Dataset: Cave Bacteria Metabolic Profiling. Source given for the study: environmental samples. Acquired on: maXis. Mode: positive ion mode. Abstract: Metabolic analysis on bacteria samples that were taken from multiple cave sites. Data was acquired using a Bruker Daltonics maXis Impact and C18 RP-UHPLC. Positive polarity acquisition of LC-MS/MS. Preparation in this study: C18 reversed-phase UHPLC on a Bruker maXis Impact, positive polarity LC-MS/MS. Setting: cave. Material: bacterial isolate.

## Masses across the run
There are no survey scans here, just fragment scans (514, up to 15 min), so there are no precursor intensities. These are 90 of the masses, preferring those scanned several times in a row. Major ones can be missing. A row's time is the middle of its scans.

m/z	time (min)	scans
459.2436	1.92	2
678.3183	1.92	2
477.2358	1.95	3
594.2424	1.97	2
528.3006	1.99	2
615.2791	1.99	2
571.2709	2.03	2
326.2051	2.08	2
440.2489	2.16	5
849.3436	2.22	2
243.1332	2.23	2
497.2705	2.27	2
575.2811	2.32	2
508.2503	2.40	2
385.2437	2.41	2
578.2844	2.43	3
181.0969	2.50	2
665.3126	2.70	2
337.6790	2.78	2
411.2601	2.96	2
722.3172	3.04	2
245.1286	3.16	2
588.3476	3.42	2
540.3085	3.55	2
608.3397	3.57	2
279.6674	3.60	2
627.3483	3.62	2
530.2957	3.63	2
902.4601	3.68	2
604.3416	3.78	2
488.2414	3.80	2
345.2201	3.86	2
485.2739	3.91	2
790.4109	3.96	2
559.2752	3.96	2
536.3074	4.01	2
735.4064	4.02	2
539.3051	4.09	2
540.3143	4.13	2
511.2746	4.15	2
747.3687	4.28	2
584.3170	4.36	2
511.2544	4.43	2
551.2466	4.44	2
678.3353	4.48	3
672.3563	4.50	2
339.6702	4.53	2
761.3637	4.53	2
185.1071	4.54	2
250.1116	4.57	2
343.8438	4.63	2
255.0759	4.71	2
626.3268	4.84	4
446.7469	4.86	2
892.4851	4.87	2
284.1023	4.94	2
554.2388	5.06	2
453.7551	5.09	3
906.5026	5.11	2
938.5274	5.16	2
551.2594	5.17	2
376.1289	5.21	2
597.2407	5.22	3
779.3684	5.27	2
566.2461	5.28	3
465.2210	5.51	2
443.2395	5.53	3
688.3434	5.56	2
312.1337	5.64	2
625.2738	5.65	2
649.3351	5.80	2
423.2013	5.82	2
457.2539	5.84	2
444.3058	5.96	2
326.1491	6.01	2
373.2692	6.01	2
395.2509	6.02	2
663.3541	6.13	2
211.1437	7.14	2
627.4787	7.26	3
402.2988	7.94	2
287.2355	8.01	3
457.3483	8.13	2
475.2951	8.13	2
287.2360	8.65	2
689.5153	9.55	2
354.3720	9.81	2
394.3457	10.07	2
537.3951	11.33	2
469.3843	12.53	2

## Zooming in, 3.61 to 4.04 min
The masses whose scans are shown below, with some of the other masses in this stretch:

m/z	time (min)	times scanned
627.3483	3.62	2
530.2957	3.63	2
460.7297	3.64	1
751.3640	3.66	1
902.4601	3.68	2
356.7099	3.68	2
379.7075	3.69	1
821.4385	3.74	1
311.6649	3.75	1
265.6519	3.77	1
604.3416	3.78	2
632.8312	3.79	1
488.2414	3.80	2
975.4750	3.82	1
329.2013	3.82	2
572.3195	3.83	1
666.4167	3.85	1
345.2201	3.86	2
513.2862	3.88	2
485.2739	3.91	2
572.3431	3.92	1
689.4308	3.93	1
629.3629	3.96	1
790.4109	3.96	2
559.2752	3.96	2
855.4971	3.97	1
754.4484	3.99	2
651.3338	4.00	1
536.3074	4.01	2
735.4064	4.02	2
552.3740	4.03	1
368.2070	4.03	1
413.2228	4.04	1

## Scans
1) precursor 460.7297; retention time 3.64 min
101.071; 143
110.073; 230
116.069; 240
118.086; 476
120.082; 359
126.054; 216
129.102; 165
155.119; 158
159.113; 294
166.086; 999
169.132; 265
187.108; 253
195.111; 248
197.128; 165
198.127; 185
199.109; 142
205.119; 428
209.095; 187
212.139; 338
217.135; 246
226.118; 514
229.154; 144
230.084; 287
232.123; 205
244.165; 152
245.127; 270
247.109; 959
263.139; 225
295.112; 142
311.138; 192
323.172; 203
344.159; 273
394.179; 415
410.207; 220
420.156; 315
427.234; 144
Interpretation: Small ions: 118.086 C5H12NO2+, 116.069 C5H10NO2+, 101.071 C4H9N2O+.

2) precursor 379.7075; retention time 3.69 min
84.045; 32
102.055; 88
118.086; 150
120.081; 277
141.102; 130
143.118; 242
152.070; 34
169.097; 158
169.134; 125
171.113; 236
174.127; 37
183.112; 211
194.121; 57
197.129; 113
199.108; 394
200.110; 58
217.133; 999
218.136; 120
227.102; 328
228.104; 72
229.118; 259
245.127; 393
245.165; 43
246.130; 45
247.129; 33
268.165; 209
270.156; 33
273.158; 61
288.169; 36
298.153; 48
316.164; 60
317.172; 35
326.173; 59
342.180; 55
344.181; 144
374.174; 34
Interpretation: Small ions: 118.086 C5H12NO2+, 102.055 C4H8NO2+.

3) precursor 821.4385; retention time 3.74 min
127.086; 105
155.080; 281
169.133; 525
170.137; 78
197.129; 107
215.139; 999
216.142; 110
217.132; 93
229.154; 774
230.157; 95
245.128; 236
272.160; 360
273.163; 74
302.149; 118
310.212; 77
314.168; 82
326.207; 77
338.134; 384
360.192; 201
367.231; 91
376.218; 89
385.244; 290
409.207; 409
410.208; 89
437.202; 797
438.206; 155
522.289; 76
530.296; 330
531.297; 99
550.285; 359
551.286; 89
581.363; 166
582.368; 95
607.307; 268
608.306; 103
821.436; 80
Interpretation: Likely formula C38H60N8O12 ([M+H]+, ion C38H61N8O12+).
Candidates for C38H60N8O12 [M+H]+, with the chance of each: CC(C)CC(NC(=O)C(NC(=O)C1CCCN1C(=O)C(CCC(=O)O)NC(=O)C1CCC(=O)N1)C(C)C)C(=O)NCC(=O)N1CCCC1C(=O)NC(C(=O)O)C(C)C (in silico) (20%) | something else (80%)
Assigned peaks: 821.436 = C38H61N8O12+ (precursor) | 215.139 = C10H19N2O3+ | 197.129 = C10H17N2O2+ | 169.133 = C9H17N2O+ | 127.086 = C6H11N2O+

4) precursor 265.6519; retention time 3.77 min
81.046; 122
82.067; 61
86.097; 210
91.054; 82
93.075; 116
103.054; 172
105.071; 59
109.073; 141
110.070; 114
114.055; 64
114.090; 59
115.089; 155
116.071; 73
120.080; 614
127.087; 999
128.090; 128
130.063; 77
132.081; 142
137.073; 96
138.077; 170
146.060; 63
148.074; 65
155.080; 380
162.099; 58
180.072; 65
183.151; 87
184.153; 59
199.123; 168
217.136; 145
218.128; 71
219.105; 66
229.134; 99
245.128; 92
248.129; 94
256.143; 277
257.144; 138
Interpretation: No annotation.

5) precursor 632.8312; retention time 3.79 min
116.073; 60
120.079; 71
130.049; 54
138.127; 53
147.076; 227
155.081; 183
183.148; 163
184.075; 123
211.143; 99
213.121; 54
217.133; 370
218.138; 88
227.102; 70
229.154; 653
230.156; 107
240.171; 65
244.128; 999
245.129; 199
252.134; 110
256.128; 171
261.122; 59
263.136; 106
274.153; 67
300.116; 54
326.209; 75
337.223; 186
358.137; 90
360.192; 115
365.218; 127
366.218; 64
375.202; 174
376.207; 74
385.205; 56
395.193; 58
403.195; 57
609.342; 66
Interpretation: Unknown.

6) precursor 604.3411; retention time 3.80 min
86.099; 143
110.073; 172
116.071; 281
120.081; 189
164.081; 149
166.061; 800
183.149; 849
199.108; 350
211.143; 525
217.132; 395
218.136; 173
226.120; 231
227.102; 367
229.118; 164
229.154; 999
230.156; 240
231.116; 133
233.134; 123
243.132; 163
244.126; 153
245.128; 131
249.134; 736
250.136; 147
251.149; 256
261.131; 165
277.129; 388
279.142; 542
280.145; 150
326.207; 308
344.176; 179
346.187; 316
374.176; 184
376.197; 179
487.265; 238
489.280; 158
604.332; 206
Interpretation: Likely formula C29H45N7O7 ([M+H]+, ion C29H46N7O7+). Class: Polypeptides.
Assigned peaks: 374.176 = C13H24N7O6+ | 245.128 = C14H17N2O2+ | 229.154 = C11H21N2O3+ | 226.120 = C10H16N3O3+ | 211.143 = C11H19N2O2+ | 199.108 = C9H15N2O3+ | 183.149 = C10H19N2O+ | 166.061 = C7H8N3O2+ | 164.081 = C8H10N3O+ | 120.081 = C8H10N+ | 116.071 = C5H10NO2+

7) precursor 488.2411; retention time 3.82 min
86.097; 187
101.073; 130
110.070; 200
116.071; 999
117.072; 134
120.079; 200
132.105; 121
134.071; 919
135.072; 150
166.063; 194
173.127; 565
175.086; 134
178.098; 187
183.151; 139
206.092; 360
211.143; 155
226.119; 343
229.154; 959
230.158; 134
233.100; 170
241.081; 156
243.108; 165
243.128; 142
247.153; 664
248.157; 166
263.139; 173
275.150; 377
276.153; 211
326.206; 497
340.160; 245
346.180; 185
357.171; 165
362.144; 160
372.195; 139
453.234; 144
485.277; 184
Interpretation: Small ions: 116.071 C5H10NO2+, 101.073 C4H9N2O+, 86.097 C5H12N+. Often a marker: 86.097 (leucine or isoleucine immonium); isomers are possible.

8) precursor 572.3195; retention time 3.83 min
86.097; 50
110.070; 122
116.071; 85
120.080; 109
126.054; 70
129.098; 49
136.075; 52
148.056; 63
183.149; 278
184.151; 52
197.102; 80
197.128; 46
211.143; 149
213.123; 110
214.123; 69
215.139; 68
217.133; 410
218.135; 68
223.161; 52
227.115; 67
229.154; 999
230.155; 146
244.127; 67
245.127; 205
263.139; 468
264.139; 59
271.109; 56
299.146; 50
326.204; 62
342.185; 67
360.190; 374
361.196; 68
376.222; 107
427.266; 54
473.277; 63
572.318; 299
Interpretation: Small ions: 116.071 C5H10NO2+, 86.097 C5H12N+.

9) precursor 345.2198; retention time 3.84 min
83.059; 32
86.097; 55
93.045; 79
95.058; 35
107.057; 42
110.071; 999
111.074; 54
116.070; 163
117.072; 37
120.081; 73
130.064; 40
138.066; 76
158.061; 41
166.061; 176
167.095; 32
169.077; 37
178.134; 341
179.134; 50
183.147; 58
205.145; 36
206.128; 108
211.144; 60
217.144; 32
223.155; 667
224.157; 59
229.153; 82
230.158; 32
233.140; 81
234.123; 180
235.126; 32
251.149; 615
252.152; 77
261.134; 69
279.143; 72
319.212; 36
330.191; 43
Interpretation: Probably not a sample metabolite as such: magnesium adduct ion, MgC13H34N2O5Na+.

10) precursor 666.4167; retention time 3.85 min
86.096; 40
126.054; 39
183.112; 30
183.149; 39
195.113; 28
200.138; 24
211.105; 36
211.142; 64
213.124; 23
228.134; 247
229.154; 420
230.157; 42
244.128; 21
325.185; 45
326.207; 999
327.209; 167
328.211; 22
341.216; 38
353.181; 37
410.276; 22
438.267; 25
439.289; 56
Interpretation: Likely formula C32H55N7O8 ([M+H]+, ion C32H56N7O8+). Class: Polypeptides.
Assigned peaks: 229.154 = C11H21N2O3+ | 228.134 = C10H18N3O3+ | 86.096 = C5H12N+

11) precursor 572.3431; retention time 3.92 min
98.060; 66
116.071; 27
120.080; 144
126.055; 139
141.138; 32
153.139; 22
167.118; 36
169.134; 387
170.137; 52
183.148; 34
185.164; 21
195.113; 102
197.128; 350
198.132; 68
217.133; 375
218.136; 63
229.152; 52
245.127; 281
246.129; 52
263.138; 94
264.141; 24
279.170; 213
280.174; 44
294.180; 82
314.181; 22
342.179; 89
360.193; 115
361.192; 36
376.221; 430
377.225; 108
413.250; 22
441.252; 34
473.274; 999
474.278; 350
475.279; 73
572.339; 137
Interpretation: Tentatively CC(C)CC(NC(=O)C(Cc1ccccc1)NC(=O)C1CCCN1C(=O)C1CCCN1C(=O)C(N)C(C)C)C(=O)O or a related isomer (C30H45N5O6, [M+H]+). Class: Polypeptides.
Assigned peaks: 572.339 = C30H46N5O6+ (precursor) | 473.274 = C25H37N4O5+ (C5H9NO lost) | 360.193 = C19H26N3O4+ | 279.170 = C15H23N2O3+ | 217.133 = C13H17N2O+ | 197.128 = C10H17N2O2+ | 195.113 = C10H15N2O2+ | 169.134 = C9H17N2O+ | 126.055 = C6H8NO2+ | 120.080 = C8H10N+ | 98.060 = C5H8NO+

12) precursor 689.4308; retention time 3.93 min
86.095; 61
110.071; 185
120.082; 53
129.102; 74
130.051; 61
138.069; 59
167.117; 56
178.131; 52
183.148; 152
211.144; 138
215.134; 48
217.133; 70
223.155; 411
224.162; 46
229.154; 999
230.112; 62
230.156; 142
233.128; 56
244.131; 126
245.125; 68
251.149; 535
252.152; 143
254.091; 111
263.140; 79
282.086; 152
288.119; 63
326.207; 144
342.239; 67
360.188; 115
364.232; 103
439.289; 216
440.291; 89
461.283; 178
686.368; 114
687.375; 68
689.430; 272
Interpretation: Likely formula C34H56N8O7 ([M+H]+, ion C34H57N8O7+).
Candidates for C34H56N8O7 [M+H]+, with the chance of each: CC(C)CC(NC(=O)C1CCCN1C(=O)C(CC(C)C)NC(=O)C1CCCN1C(=O)C(CC(C)C)NC(=O)C(N)Cc1cnc[nH]1)C(=O)O (28%) | something else (72%)
Assigned peaks: 689.430 = C34H57N8O7+ (precursor) | 217.133 = C13H17N2O+ | 178.131 = C5H16N5O2+ | 167.117 = C9H15N2O+ | 130.051 = C5H8NO3+ | 129.102 = C6H13N2O+ | 120.082 = C8H10N+ | 110.071 = C5H8N3+ | 86.095 = C5H12N+

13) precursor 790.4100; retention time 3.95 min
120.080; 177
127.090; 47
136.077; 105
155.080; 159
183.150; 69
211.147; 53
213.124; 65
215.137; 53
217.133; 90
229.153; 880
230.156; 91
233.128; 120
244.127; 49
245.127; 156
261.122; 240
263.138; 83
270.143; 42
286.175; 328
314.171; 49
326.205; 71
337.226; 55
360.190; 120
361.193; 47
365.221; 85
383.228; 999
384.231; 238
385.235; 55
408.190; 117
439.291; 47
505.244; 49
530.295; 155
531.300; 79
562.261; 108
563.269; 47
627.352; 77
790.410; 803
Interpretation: [M+H]+ of C41H55N7O9; probably CCC(C)C(NC(=O)C1CCCN1C(=O)CNC(=O)C1CCCN1C(=O)C(Cc1ccccc1)NC(=O)C1CCCN1C(=O)C(N)Cc1ccc(O)cc1)C(=O)O or a near isomer.
Assigned peaks: 790.410 = C41H56N7O9+ (precursor) | 233.128 = C13H17N2O2+ | 229.153 = C11H21N2O3+ | 217.133 = C13H17N2O+ | 213.124 = C10H17N2O3+ | 183.150 = C10H19N2O+ | 136.077 = C8H10NO+ | 120.080 = C8H10N+

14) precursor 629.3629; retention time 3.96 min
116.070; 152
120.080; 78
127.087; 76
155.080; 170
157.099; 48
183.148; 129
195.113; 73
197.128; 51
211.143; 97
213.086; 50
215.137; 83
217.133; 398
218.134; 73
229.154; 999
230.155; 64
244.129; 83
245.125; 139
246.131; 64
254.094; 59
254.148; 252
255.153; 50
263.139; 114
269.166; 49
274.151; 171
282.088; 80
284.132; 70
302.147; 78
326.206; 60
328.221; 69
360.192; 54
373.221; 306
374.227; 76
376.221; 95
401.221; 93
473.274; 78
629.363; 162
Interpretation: Tentatively CCC(C)C(NC(=O)C1CCCN1C(=O)C(Cc1ccccc1)NC(=O)C1CCCN1C(=O)CN)C(=O)NC(C(=O)O)C(C)C or a related isomer (C32H48N6O7, [M+H]+). Class: Polypeptides.
Candidates for C32H48N6O7 [M+H]+, with the chance of each: CCC(C)C(NC(=O)C1CCCN1C(=O)C(Cc1ccccc1)NC(=O)C1CCCN1C(=O)CN)C(=O)NC(C(=O)O)C(C)C (33%) | CC(C)CC(NC(=O)C1CCCN1C(=O)C(Cc1ccccc1)NC(=O)C1CCCN1C(=O)CN)C(=O)NC(C(=O)O)C(C)C (in silico) (4%) | something else (63%)
Assigned peaks: 629.363 = C32H49N6O7+ (precursor) | 401.221 = C21H29N4O4+ | 274.151 = C10H20N5O4+ | 269.166 = C17H21N2O+ | 263.139 = C14H19N2O3+ | 245.125 = C9H17N4O4+ | 244.129 = C10H18N3O4+ | 229.154 = C11H21N2O3+ | 217.133 = C13H17N2O+ | 211.143 = C11H19N2O2+ | 197.128 = C10H17N2O2+ | 195.113 = C10H15N2O2+ | 157.099 = C7H13N2O2+ | 127.087 = C6H11N2O+ | 120.080 = C8H10N+ | 116.070 = C5H10NO2+

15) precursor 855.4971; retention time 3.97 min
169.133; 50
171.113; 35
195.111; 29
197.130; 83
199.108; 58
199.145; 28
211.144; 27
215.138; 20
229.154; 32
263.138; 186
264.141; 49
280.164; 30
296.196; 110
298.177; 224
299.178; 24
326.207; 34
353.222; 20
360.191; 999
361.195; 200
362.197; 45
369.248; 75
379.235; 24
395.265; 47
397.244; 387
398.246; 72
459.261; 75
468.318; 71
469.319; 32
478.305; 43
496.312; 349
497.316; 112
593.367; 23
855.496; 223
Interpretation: Tentatively CC(C)C(NC(=O)C(NC(=O)C1CCCN1C(=O)C(N)C(C)O)C(C)C)C(=O)NC(C(=O)N1CCCC1C(=O)N1CCCC1C(=O)NC(Cc1ccccc1)C(=O)O)C(C)C or a related isomer (C43H66N8O10, [M+H]+). Class: Polypeptides.
Assigned peaks: 855.496 = C43H67N8O10+ (precursor) | 199.108 = C9H15N2O3+ | 197.130 = C10H17N2O2+ | 169.133 = C9H17N2O+

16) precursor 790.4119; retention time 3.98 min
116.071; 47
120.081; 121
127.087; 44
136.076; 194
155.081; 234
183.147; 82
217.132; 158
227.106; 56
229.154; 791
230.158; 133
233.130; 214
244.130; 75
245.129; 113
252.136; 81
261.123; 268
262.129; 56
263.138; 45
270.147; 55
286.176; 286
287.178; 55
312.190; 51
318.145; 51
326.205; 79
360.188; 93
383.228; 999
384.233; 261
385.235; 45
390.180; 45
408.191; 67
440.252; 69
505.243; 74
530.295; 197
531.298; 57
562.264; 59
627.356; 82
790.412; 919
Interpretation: [M+H]+ of C41H55N7O9; probably CCC(C)C(NC(=O)C1CCCN1C(=O)CNC(=O)C1CCCN1C(=O)C(Cc1ccccc1)NC(=O)C1CCCN1C(=O)C(N)Cc1ccc(O)cc1)C(=O)O or a near isomer.
Assigned peaks: 790.412 = C41H56N7O9+ (precursor) | 261.123 = C14H17N2O3+ | 245.129 = C14H17N2O2+ | 233.130 = C13H17N2O2+ | 229.154 = C11H21N2O3+ | 155.081 = C7H11N2O2+ | 136.076 = C8H10NO+ | 127.087 = C6H11N2O+ | 120.081 = C8H10N+ | 116.071 = C5H10NO2+

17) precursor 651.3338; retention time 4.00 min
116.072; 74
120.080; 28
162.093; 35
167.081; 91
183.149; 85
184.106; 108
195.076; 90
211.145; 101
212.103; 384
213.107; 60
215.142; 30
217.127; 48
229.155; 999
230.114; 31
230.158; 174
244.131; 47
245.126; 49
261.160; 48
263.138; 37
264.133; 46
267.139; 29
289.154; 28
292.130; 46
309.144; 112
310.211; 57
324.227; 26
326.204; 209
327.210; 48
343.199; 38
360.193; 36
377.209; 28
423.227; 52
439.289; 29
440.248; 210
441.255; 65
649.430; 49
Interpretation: Likely formula C30H46N6O10 ([M+H]+, ion C30H47N6O10+). This scan alone may not settle the call.
Assigned peaks: 326.204 = C11H28N5O6+ | 261.160 = C15H21N2O2+ | 229.155 = C11H21N2O3+ | 217.127 = C8H17N4O3+ | 212.103 = C9H14N3O3+ | 211.145 = C11H19N2O2+ | 195.076 = C9H11N2O3+ | 183.149 = C10H19N2O+ | 167.081 = C8H11N2O2+ | 116.072 = C5H10NO2+

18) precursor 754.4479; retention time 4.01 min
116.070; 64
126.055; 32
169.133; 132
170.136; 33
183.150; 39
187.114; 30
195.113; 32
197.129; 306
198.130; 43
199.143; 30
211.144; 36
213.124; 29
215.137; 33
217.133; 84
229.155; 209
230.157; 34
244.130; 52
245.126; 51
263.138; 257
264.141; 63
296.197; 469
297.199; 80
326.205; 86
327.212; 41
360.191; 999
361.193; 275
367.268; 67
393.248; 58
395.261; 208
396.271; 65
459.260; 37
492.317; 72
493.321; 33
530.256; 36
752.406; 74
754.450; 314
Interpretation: Likely formula C39H59N7O8 ([M+H]+, ion C39H60N7O8+). Class: Polypeptides.
Candidates for C39H59N7O8 [M+H]+, with the chance of each: CC(C)C(N)C(=O)N1CCCC1C(=O)NC(C(=O)NC(C(=O)N1CCCC1C(=O)N1CCCC1C(=O)NC(Cc1ccccc1)C(=O)O)C(C)C)C(C)C (in silico) (12%) | something else (88%)
Assigned peaks: 754.450 = C39H60N7O8+ (precursor) | 263.138 = C14H19N2O3+ | 229.155 = C11H21N2O3+ | 217.133 = C13H17N2O+ | 197.129 = C10H17N2O2+ | 169.133 = C9H17N2O+

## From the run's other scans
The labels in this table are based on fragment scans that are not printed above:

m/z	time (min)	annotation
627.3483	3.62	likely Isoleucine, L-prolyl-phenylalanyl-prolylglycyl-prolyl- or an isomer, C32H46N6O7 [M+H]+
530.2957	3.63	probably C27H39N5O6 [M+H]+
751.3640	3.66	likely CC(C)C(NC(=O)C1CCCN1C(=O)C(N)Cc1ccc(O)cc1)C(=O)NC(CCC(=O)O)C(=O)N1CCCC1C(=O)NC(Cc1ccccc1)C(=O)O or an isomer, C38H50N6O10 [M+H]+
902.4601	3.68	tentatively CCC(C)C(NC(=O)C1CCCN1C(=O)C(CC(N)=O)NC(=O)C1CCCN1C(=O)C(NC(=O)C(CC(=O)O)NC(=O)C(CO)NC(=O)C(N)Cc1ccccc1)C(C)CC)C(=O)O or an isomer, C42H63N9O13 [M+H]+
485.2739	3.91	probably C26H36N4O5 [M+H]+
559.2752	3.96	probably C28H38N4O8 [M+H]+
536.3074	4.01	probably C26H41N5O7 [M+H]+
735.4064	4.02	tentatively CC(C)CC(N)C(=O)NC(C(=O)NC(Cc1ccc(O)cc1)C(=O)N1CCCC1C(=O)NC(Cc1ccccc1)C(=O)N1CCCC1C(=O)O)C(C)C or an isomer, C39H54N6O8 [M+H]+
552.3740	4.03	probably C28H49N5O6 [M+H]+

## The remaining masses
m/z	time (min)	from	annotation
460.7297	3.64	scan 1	no label
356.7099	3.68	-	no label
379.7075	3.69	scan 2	no label
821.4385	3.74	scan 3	probably C38H60N8O12 [M+H]+
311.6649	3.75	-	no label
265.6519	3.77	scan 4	no label
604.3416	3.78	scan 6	probably C29H45N7O7 [M+H]+
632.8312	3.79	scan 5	no label
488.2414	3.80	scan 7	no label
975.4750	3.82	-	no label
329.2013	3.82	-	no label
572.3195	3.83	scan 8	no label
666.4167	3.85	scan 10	probably C32H55N7O8 [M+H]+
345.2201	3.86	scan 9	probably a magnesium adduct ion
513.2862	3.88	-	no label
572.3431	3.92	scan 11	tentatively CC(C)CC(NC(=O)C(Cc1ccccc1)NC(=O)C1CCCN1C(=O)C1CCCN1C(=O)C(N)C(C)C)C(=O)O or an isomer, C30H45N5O6 [M+H]+
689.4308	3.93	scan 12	probably C34H56N8O7 [M+H]+
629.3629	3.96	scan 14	tentatively CCC(C)C(NC(=O)C1CCCN1C(=O)C(Cc1ccccc1)NC(=O)C1CCCN1C(=O)CN)C(=O)NC(C(=O)O)C(C)C or an isomer, C32H48N6O7 [M+H]+
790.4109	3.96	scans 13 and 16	likely CCC(C)C(NC(=O)C1CCCN1C(=O)CNC(=O)C1CCCN1C(=O)C(Cc1ccccc1)NC(=O)C1CCCN1C(=O)C(N)Cc1ccc(O)cc1)C(=O)O or an isomer, C41H55N7O9 [M+H]+
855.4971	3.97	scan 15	tentatively CC(C)C(NC(=O)C(NC(=O)C1CCCN1C(=O)C(N)C(C)O)C(C)C)C(=O)NC(C(=O)N1CCCC1C(=O)N1CCCC1C(=O)NC(Cc1ccccc1)C(=O)O)C(C)C or an isomer, C43H66N8O10 [M+H]+
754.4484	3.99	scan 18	probably C39H59N7O8 [M+H]+
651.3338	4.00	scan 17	probably C30H46N6O10 [M+H]+
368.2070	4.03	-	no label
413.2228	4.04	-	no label